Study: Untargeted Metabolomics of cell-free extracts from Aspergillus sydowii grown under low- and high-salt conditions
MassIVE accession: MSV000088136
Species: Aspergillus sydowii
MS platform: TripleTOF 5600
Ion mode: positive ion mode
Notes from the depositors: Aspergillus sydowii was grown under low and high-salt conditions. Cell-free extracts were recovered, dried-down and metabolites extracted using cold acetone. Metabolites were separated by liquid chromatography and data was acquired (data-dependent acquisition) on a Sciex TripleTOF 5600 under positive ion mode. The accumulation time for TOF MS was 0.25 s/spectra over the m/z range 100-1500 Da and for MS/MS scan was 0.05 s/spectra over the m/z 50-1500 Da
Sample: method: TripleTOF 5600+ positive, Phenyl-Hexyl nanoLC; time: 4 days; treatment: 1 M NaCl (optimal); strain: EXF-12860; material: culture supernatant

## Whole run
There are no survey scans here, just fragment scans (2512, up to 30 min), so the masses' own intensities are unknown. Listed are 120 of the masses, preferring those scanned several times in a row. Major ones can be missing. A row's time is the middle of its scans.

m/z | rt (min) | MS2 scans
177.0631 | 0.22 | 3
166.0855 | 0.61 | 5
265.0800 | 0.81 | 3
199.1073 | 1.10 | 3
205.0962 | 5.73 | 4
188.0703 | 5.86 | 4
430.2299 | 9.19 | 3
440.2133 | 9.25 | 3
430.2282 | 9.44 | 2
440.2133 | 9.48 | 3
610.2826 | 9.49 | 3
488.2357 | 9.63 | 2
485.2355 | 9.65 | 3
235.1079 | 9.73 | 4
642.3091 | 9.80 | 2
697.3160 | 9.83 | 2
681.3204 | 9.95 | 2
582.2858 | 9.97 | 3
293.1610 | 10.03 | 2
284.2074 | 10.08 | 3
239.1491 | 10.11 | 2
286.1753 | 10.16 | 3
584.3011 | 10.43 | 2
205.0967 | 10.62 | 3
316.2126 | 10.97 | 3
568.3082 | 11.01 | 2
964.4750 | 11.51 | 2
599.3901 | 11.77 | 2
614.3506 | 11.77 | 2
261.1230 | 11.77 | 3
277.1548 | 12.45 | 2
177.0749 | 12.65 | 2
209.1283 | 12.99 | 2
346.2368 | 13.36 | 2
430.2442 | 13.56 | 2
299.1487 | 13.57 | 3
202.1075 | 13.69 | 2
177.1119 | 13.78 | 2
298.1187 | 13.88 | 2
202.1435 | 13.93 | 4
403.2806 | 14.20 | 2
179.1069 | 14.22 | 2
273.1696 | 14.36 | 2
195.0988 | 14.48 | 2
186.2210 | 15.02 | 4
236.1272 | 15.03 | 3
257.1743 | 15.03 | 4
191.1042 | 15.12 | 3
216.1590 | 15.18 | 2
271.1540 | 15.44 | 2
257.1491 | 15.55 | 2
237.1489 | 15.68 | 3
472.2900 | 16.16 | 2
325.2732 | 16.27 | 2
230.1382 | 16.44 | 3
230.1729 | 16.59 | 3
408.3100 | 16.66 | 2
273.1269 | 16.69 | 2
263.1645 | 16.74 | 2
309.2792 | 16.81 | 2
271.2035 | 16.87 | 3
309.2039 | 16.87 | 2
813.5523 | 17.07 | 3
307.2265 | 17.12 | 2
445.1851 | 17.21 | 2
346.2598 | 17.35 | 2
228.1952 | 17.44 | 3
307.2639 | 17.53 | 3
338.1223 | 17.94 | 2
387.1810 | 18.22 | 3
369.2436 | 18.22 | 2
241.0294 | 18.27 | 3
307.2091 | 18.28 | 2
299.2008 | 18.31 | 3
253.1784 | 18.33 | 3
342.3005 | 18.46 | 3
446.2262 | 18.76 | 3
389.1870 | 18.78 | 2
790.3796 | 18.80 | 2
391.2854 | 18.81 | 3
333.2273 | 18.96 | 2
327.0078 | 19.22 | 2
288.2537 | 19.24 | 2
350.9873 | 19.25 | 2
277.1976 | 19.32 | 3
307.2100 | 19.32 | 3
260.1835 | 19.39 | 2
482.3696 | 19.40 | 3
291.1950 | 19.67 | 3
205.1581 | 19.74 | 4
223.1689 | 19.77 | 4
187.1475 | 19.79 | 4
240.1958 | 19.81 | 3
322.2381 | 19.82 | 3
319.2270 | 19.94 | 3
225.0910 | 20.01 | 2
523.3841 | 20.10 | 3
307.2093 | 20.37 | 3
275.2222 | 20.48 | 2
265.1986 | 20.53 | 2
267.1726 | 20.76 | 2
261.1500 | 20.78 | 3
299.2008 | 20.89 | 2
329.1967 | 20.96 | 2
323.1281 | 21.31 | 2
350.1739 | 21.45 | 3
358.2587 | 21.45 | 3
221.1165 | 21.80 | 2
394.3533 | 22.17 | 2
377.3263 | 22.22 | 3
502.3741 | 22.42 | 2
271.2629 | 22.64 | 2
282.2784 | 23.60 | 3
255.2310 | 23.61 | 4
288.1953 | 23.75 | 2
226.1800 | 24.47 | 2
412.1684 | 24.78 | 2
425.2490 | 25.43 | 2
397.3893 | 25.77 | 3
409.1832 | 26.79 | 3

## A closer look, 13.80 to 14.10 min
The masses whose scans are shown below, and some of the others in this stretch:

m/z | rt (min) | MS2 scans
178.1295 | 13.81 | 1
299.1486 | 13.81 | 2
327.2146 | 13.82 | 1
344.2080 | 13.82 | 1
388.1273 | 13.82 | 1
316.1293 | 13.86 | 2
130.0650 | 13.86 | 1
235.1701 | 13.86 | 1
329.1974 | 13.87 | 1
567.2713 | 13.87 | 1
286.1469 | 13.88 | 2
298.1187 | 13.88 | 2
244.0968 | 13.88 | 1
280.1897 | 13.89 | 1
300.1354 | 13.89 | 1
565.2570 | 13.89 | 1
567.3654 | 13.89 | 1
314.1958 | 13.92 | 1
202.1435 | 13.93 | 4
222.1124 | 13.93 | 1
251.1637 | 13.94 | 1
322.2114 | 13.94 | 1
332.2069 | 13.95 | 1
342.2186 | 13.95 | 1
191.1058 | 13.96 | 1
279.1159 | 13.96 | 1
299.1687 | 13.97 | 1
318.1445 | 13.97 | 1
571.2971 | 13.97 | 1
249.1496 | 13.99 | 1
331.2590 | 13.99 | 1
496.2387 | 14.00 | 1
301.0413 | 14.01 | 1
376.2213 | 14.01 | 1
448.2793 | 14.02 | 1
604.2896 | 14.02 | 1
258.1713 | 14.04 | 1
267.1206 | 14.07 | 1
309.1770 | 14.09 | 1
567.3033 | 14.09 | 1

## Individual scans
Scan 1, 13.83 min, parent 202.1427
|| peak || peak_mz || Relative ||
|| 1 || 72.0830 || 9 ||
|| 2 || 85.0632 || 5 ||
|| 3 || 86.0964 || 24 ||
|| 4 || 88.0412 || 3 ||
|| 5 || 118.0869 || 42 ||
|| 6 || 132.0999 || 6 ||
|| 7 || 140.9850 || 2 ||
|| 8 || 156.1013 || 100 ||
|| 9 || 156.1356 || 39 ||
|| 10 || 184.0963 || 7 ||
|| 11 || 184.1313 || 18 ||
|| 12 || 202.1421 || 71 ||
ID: C10H20NO3+; most likely C10H19NO3 as [M+H]+. No structure assigned. Likely class: Carboxylic acids and derivatives. A better scan would help confirm this.
Peak formulas, by exact mass: 86.0964 C5H12N+ loss of C5H8O3; 118.0869 C5H12NO2+ loss of C5H8O; 156.1013 C8H14NO2+ loss of C2H6O; 202.1421 C10H20NO3+ (precursor)

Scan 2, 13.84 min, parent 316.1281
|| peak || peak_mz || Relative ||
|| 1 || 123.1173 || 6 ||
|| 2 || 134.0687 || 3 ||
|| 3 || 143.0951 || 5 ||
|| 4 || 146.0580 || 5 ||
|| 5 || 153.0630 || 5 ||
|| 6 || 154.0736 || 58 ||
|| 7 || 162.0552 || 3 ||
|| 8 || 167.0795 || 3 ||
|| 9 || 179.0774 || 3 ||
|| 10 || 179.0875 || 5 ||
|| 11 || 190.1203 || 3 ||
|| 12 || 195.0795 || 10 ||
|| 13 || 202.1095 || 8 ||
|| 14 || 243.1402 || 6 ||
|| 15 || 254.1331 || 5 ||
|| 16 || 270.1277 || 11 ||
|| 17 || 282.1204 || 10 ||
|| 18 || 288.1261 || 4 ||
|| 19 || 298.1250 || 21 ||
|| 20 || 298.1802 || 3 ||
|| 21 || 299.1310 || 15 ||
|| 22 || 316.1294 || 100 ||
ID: C16H18N3O4+; most likely C16H17N3O4 as [M+H]+. No structure assigned.

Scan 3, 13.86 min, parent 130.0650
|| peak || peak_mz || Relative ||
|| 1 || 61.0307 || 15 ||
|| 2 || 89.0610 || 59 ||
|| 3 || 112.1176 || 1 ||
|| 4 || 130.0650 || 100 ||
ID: Tentative composition C9H8N+.

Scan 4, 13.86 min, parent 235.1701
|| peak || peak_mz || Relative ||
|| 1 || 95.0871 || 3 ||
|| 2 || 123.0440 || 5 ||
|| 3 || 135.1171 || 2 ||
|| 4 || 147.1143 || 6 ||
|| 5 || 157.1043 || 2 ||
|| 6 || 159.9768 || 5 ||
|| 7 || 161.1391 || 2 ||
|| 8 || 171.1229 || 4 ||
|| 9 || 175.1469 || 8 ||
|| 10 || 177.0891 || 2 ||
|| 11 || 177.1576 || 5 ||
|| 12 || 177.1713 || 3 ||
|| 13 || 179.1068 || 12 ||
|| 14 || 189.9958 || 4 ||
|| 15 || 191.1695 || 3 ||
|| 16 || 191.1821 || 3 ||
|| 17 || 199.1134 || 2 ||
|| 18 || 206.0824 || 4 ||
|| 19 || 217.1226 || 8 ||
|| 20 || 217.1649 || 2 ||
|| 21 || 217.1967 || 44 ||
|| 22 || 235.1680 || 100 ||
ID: Tentative composition C15H23O2+.

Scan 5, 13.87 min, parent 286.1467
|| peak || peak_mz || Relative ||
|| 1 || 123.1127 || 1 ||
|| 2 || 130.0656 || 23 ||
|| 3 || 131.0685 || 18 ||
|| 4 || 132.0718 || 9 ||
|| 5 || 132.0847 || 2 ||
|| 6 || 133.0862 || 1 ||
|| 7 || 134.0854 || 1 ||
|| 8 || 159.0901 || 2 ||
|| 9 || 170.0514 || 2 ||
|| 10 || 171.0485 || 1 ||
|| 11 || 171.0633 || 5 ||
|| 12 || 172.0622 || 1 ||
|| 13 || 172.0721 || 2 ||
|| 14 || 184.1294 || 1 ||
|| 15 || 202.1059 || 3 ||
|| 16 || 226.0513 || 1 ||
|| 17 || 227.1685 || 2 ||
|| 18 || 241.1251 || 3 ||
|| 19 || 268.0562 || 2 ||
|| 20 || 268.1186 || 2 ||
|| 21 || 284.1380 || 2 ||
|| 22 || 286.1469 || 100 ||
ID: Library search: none. No formula scored well. Mass differences fit CH3NO to 241.1251. Low-mass fragments fit 130.0656 C9H8N+.

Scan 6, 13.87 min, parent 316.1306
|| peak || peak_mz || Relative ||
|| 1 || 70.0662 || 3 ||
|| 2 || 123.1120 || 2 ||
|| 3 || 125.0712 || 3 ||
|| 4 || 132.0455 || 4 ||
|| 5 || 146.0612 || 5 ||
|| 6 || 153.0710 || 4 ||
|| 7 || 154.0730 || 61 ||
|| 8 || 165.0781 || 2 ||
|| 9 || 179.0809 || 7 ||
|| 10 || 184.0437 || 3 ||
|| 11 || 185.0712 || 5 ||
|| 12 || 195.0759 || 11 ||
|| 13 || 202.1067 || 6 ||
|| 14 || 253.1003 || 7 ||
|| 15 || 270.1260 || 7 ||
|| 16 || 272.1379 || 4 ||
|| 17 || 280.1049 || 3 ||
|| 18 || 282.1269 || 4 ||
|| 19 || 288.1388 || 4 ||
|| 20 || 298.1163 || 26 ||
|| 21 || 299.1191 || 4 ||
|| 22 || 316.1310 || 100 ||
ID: C16H18N3O4+; most likely C16H17N3O4 as [M+H]+. No structure assigned.
Peak formulas, by exact mass: 70.0662 C4H8N+; 125.0712 C6H9N2O+ loss of C10H9NO3; 132.0455 C8H6NO+ loss of C8H12N2O3; 146.0612 C9H8NO+ loss of C7H10N2O3; 153.0710 C12H9+ loss of C4H9N3O4; 179.0809 C9H11N2O2+ loss of C7H7NO2; 185.0712 C11H9N2O+ loss of C5H9NO3; 195.0759 C9H11N2O3+ loss of C7H7NO; 270.1260 C15H16N3O2+ loss of CH2O2; 272.1379 C15H18N3O2+ loss of CO2; 298.1163 C16H16N3O3+ loss of H2O; 316.1310 C16H18N3O4+ (precursor)
Structure candidates for C16H17N3O4 [M+H]+, most likely first: Asperochramide D, O=C1NC(CC2(O)C(=O)Nc3ccccc32)C(=O)N2CCCC12 (11%); something else (89%)

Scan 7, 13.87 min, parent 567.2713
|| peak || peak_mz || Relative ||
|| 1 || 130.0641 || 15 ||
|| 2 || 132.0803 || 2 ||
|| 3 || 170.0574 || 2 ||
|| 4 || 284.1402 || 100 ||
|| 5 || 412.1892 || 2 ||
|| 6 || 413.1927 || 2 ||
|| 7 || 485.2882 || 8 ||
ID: The ion is C32H35N6O4+. Likely class: Carboxylic acids and derivatives.
Peak formulas, by exact mass: 130.0641 C9H8N+; 284.1402 C16H18N3O2+

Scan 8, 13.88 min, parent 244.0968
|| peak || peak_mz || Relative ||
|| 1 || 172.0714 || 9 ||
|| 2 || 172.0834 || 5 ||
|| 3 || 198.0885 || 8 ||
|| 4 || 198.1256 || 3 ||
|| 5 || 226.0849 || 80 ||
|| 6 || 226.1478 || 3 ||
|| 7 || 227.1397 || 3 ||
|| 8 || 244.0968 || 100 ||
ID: [M+Na]+ of C12H15NO3; best candidate, uncertain: 3-phenyl-2-(propanoylamino)propanoic acid, CCC(=O)NC(Cc1ccccc1)C(=O)O. Likely class: Carboxylic acids and derivatives. This ion alone may not settle the call.
Peak formulas, by exact mass: 198.0885 C11H13NNaO+ loss of CH2O2; 226.0849 C12H13NNaO2+ loss of H2O; 244.0968 C12H15NNaO3+ (precursor)

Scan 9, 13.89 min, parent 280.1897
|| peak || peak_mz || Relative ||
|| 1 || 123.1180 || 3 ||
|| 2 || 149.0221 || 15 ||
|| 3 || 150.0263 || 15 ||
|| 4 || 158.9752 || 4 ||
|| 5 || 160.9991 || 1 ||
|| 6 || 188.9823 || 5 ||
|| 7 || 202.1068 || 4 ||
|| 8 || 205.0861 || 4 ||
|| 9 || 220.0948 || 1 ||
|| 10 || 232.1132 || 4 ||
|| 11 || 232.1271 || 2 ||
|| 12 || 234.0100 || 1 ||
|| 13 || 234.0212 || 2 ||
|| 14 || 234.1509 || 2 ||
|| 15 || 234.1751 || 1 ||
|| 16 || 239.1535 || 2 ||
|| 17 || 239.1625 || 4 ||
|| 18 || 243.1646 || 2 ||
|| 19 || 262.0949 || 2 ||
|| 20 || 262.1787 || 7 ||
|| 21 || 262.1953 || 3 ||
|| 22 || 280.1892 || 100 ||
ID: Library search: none. No formula scored well. Mass differences fit H2O to 262.1787. Low-mass fragments fit 123.1180 C9H15+.

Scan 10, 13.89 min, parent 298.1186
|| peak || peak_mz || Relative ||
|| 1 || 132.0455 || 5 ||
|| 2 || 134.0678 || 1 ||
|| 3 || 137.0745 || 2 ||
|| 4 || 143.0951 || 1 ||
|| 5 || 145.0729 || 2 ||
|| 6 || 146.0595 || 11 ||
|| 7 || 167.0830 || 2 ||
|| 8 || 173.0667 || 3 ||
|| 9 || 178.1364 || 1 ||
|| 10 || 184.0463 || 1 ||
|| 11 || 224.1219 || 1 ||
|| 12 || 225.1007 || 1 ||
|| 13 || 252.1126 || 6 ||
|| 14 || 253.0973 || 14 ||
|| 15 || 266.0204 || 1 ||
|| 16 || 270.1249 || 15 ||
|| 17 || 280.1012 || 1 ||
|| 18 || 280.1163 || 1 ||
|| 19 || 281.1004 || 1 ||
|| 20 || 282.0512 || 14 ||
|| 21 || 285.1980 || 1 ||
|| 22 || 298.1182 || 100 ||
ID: Comes out with scan 2, and the two masses fit one molecule, C16H17N3O4, as [M+H]+ there and [M+H-H2O]+ here. That would make the ion C16H16N3O3+.
Peak formulas, by exact mass: 132.0455 C8H6NO+ loss of C8H10N2O2; 146.0595 C9H8NO+ loss of C7H8N2O2; 167.0830 C8H11N2O2+ loss of C8H5NO; 225.1007 C14H13N2O+ loss of C2H3NO2; 252.1126 C15H14N3O+ loss of CH2O2; 253.0973 C15H13N2O2+ loss of CH3NO; 270.1249 C15H16N3O2+ loss of CO; 298.1182 C16H16N3O3+ (precursor)

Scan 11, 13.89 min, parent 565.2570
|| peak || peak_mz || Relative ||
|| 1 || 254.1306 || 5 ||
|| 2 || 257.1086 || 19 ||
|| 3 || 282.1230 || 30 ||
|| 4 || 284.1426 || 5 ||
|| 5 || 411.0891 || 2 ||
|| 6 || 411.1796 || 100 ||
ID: Tentative composition C32H33N6O4+.
Peak formulas, by exact mass: 257.1086 C18H13N2+; 282.1230 C16H16N3O2+
Structure candidates for C32H32N6O4 [M+H]+, most likely first: O=C1NC(Cc2cn(C34CC5C(=O)N6CCCC6C(=O)N5C3Nc3ccccc34)c3ccccc23)C(=O)N2CCCC12 (in silico) (11%); Iso-naseseazine B, O=C1NC(Cc2c[nH]c3cc(C45CC6C(=O)N7CCCC7C(=O)N6C4Nc4ccccc45)ccc23)C(=O)N2CCCC12 (8%); something else (81%)

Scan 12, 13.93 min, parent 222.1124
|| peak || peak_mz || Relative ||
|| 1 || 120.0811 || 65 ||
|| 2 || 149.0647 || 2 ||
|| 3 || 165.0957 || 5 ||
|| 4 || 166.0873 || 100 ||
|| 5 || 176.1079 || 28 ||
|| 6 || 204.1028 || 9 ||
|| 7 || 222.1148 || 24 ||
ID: Likely 3-phenyl-2-(propanoylamino)propanoic acid, CCC(=O)NC(Cc1ccccc1)C(=O)O (C12H15NO3, [M+H]+). Likely class: Carboxylic acids and derivatives.
Peak formulas, by exact mass: 120.0811 C8H10N+ phenylalanine immonium; 166.0873 C9H12NO2+ from *NC(Cc1ccccc1)C(=O)O; 176.1079 C11H14NO+ loss of CH2O2; 204.1028 C12H14NO2+ loss of H2O; 222.1148 C12H16NO3+ (precursor)
Structure candidates for C12H15NO3 [M+H]+, most likely first: 3-phenyl-2-(propanoylamino)propanoic acid, CCC(=O)NC(Cc1ccccc1)C(=O)O (74%); something else (26%)

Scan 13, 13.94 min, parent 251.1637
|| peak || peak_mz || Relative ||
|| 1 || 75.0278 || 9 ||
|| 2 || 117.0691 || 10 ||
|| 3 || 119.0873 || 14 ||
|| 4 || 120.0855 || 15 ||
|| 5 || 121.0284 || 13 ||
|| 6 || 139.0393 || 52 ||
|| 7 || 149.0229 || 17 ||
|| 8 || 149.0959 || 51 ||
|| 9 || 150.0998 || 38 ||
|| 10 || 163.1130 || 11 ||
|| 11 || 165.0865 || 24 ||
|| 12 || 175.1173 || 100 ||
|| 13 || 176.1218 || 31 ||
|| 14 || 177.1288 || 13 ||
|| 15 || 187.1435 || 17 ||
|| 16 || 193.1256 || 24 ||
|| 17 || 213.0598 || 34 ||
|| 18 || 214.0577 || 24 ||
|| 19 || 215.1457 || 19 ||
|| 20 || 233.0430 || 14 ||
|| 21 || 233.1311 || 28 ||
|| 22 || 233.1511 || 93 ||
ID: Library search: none. No formula scored well.

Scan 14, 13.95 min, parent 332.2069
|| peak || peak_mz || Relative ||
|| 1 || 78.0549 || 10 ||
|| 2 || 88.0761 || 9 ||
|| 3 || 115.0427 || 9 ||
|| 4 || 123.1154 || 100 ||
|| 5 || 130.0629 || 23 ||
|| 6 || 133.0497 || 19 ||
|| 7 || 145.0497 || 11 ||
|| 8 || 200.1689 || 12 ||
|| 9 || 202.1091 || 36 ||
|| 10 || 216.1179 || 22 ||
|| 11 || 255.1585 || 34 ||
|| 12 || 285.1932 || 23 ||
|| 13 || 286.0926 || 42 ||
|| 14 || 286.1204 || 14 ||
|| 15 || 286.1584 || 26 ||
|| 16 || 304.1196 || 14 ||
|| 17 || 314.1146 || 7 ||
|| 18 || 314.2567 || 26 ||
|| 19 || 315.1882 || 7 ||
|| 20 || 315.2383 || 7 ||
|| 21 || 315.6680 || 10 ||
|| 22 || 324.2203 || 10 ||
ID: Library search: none. No formula scored well. Low-mass fragments fit 88.0761 C4H10NO+, 78.0549 C2H8NO2+.

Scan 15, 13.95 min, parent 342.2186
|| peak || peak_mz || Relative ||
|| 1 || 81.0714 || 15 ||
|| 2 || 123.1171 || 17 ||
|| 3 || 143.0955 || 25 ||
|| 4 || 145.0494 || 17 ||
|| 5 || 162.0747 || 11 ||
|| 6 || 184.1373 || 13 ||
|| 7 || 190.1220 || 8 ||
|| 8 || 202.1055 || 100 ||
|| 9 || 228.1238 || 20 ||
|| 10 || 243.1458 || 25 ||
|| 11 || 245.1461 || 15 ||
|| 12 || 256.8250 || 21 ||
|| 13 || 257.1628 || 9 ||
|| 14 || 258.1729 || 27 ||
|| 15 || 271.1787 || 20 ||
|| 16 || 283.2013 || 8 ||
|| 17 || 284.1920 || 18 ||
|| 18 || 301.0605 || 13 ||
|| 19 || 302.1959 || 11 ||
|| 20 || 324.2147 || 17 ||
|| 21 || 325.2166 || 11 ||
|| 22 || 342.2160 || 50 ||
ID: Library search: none. No formula scored well. Low-mass fragments fit 123.1171 C9H15+, 81.0714 C6H9+.

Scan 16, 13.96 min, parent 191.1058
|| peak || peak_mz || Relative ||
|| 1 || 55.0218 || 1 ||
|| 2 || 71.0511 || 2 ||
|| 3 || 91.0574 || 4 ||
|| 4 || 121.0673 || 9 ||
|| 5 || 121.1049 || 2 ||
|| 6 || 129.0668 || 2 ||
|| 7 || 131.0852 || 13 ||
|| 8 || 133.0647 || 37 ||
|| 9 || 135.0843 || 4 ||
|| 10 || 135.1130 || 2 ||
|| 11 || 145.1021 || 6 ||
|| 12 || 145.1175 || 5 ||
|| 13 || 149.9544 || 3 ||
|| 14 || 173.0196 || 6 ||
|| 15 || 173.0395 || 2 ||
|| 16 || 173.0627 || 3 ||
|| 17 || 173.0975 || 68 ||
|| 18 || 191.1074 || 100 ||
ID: The ion is C12H15O2+. A better scan would help confirm this.
Peak formulas, by exact mass: 131.0852 C10H11+ loss of C2H4O2; 133.0647 C9H9O+ loss of C3H6O; 145.1021 C11H13+ loss of CH2O2; 173.0975 C12H13O+ loss of H2O; 191.1074 C12H15O2+ (precursor)

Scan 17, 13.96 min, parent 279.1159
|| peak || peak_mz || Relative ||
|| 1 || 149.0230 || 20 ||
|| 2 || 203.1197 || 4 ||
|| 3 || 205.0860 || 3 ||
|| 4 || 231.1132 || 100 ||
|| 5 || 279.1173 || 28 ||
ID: C14H19N2O2S+; most likely C14H18N2O2S as [M+H]+. No structure assigned.
Peak formulas, by exact mass: 231.1132 C13H15N2O2+ loss of CH4S; 279.1173 C14H19N2O2S+ (precursor)
Structure candidates for C14H18N2O2S [M+H]+, most likely first: 3-benzyl-6-(2-methylsulfanylethyl)piperazine-2,5-dione, CSCCC1NC(=O)C(Cc2ccccc2)NC1=O (in silico) (20%); something else (80%)

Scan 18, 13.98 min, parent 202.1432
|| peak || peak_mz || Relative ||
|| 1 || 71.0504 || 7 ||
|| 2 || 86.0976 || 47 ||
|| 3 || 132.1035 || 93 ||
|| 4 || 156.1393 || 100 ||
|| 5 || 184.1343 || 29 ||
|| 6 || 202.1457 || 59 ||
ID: The ion is C10H20NO3+. Likely class: Carboxylic acids and derivatives.
Peak formulas, by exact mass: 71.0504 C4H7O+ loss of C6H13NO2; 86.0976 C5H12N+ loss of C5H8O3; 132.1035 C6H14NO2+ loss of C4H6O; 156.1393 C9H18NO+ loss of CH2O2; 184.1343 C10H18NO2+ loss of H2O; 202.1457 C10H20NO3+ (precursor)

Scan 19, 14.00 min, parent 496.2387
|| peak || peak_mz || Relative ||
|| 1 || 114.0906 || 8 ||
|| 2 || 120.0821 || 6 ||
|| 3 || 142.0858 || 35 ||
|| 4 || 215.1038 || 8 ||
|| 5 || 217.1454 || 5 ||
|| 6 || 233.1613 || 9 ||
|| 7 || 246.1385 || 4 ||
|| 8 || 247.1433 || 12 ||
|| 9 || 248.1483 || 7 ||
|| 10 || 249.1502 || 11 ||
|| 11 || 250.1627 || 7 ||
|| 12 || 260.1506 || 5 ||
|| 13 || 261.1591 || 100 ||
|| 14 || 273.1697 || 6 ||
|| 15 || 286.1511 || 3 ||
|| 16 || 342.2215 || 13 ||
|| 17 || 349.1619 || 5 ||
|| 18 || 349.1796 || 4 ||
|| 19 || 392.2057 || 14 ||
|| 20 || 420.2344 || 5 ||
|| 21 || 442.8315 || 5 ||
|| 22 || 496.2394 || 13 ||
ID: Likely Silodosin, CC(Cc1cc2c(c(C(N)=O)c1)N(CCCO)CC2)NCCOc1ccccc1OCC(F)(F)F (C25H32F3N3O4, [M+H]+). Likely class: Indoles and derivatives.
Peak formulas, by exact mass: 114.0906 C6H12NO+; 142.0858 C7H12NO2+; 217.1454 C11H21O4+; 246.1385 C14H17FN3+; 248.1483 C12H20F2NO2+; 496.2394 C25H33F3N3O4+ (precursor)
Structure candidates for C25H32F3N3O4 [M+H]+, most likely first: Silodosin, CC(Cc1cc2c(c(C(N)=O)c1)N(CCCO)CC2)NCCOc1ccccc1OCC(F)(F)F (87%); something else (13%)

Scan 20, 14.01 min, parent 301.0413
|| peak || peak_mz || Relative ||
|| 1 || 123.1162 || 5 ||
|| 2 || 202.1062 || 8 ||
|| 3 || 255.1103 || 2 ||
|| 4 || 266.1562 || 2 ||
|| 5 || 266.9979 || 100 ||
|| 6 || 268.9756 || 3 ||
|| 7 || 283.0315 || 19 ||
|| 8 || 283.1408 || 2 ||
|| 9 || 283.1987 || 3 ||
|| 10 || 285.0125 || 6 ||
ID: Reads as siloxane background ion.

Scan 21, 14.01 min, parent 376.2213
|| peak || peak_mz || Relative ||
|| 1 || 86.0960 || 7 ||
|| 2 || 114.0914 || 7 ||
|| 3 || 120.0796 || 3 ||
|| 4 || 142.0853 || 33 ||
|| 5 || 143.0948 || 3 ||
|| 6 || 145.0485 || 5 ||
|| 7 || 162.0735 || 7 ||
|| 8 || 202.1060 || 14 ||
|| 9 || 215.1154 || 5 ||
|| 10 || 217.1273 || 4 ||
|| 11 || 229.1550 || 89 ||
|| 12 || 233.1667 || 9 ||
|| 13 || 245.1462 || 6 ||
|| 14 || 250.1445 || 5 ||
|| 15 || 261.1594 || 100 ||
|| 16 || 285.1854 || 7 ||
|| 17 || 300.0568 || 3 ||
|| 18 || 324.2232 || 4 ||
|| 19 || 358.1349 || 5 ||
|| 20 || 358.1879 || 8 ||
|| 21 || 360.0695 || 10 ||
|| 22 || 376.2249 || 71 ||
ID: C20H30N3O4+; most likely C20H29N3O4 as [M+H]+. No structure assigned.
Peak formulas, by exact mass: 86.0960 C5H12N+; 114.0914 C6H12NO+; 142.0853 C7H12NO2+; 202.1060 C9H16NO4+ loss of C11H14N2; 229.1550 C11H21N2O3+ loss of C9H9NO; 233.1667 C14H21N2O+ loss of C6H9NO3; 250.1445 C14H20NO3+ loss of C6H10N2O; 261.1594 C15H21N2O2+ loss of C5H9NO2; 285.1854 C19H25O2+ loss of CH5N3O2; 376.2249 C20H30N3O4+ (precursor)
Structure candidates for C20H29N3O4 [M+H]+, most likely first: CC(C)C(C(=O)N1CCCC1C(=O)O)N(C)C(=O)C(N)Cc1ccccc1 (in silico) (20%); something else (80%)

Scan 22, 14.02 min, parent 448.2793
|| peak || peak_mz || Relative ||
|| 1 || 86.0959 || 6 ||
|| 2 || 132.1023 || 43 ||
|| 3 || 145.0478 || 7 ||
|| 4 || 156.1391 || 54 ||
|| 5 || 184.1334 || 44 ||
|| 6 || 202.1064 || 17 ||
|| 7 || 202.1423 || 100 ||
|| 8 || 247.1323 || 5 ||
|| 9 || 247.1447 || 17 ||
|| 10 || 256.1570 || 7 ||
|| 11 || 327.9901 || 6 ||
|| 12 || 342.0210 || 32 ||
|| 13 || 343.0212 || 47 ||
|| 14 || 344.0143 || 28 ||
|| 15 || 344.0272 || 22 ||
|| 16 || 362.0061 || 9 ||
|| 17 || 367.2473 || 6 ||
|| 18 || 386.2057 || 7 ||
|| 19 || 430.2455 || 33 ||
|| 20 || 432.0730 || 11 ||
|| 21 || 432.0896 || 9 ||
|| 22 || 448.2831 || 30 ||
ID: Tentative composition C24H38N3O5+. A better scan would help confirm this.
Peak formulas, by exact mass: 86.0959 C5H12N+; 132.1023 C6H14NO2+; 156.1391 C9H18NO+; 184.1334 C10H18NO2+; 202.1064 C9H16NO4+; 202.1423 C10H20NO3+; 247.1323 C15H19O3+; 247.1447 C14H19N2O2+; 367.2473 C21H35O5+ loss of C3H3N3; 386.2057 C21H28N3O4+; 448.2831 C24H38N3O5+ (precursor)

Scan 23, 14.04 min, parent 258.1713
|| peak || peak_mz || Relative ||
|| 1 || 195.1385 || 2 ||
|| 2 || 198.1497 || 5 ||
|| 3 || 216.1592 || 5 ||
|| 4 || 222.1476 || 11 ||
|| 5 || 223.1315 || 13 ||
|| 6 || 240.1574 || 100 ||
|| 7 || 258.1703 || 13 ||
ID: Tentative composition C13H24NO4+.
Peak formulas, by exact mass: 198.1497 C11H20NO2+ loss of C2H4O2; 216.1592 C11H22NO3+ loss of C2H2O; 222.1476 C13H20NO2+ loss of 2 H2O; 223.1315 C13H19O3+ loss of H2O + NH3; 240.1574 C13H22NO3+ loss of H2O; 258.1703 C13H24NO4+ (precursor)

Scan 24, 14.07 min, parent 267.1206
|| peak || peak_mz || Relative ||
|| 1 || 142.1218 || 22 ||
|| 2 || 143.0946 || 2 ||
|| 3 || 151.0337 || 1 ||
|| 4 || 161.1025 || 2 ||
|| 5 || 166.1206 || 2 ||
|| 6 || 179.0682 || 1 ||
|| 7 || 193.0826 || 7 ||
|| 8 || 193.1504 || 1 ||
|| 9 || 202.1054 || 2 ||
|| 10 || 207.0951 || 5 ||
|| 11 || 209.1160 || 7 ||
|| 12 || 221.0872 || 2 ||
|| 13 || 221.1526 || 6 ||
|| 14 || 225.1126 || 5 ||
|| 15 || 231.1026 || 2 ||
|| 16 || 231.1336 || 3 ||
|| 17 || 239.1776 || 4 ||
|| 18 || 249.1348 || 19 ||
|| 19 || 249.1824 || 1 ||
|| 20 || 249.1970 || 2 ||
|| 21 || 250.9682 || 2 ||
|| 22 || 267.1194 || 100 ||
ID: Tentative composition C12H20NaO5+. This ion alone may not settle the call.

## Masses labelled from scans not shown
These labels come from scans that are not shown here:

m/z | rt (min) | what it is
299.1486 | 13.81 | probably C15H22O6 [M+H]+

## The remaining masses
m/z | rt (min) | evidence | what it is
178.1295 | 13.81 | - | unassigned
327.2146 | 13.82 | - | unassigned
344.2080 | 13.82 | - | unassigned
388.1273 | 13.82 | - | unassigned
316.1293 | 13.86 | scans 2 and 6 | probably C16H17N3O4 [M+H]+
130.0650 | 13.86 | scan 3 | tentatively C9H8N+
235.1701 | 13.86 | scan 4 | tentatively C15H23O2+
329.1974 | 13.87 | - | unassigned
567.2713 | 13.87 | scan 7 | C32H35N6O4+
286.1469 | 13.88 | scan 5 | unassigned
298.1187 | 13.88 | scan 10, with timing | probably [M+H-H2O]+ of the molecule that gives 316.1293 (C16H17N3O4)
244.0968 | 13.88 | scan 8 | tentatively 3-phenyl-2-(propanoylamino)propanoic acid, C12H15NO3 [M+Na]+
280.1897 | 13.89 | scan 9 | unassigned
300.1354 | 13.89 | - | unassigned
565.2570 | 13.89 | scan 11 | tentatively C32H33N6O4+
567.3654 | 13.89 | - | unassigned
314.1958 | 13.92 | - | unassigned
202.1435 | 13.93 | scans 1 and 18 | probably C10H19NO3 [M+H]+
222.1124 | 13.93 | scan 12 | likely 3-phenyl-2-(propanoylamino)propanoic acid, C12H15NO3 [M+H]+
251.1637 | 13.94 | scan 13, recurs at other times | unassigned (perhaps background, or a peak's tail)
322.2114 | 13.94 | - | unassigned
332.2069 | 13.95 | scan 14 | unassigned
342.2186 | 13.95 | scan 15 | unassigned
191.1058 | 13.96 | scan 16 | probably C12H15O2+
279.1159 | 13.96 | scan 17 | probably C14H18N2O2S [M+H]+
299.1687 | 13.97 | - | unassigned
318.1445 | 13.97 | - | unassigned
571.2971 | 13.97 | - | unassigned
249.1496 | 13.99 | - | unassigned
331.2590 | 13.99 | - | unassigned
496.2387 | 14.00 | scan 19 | likely Silodosin, C25H32F3N3O4 [M+H]+
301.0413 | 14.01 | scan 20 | probably a siloxane background ion
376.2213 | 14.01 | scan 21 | probably C20H29N3O4 [M+H]+
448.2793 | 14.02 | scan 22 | tentatively C24H38N3O5+
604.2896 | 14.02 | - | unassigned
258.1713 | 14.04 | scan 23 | tentatively C13H24NO4+
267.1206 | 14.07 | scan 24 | tentatively C12H20NaO5+
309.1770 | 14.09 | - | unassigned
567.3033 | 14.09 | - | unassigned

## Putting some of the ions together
- At 13.86 min, 2 masses probably come from one molecule, C16H17N3O4: 316.1293 [M+H]+ and 298.1187 [M+H-H2O]+.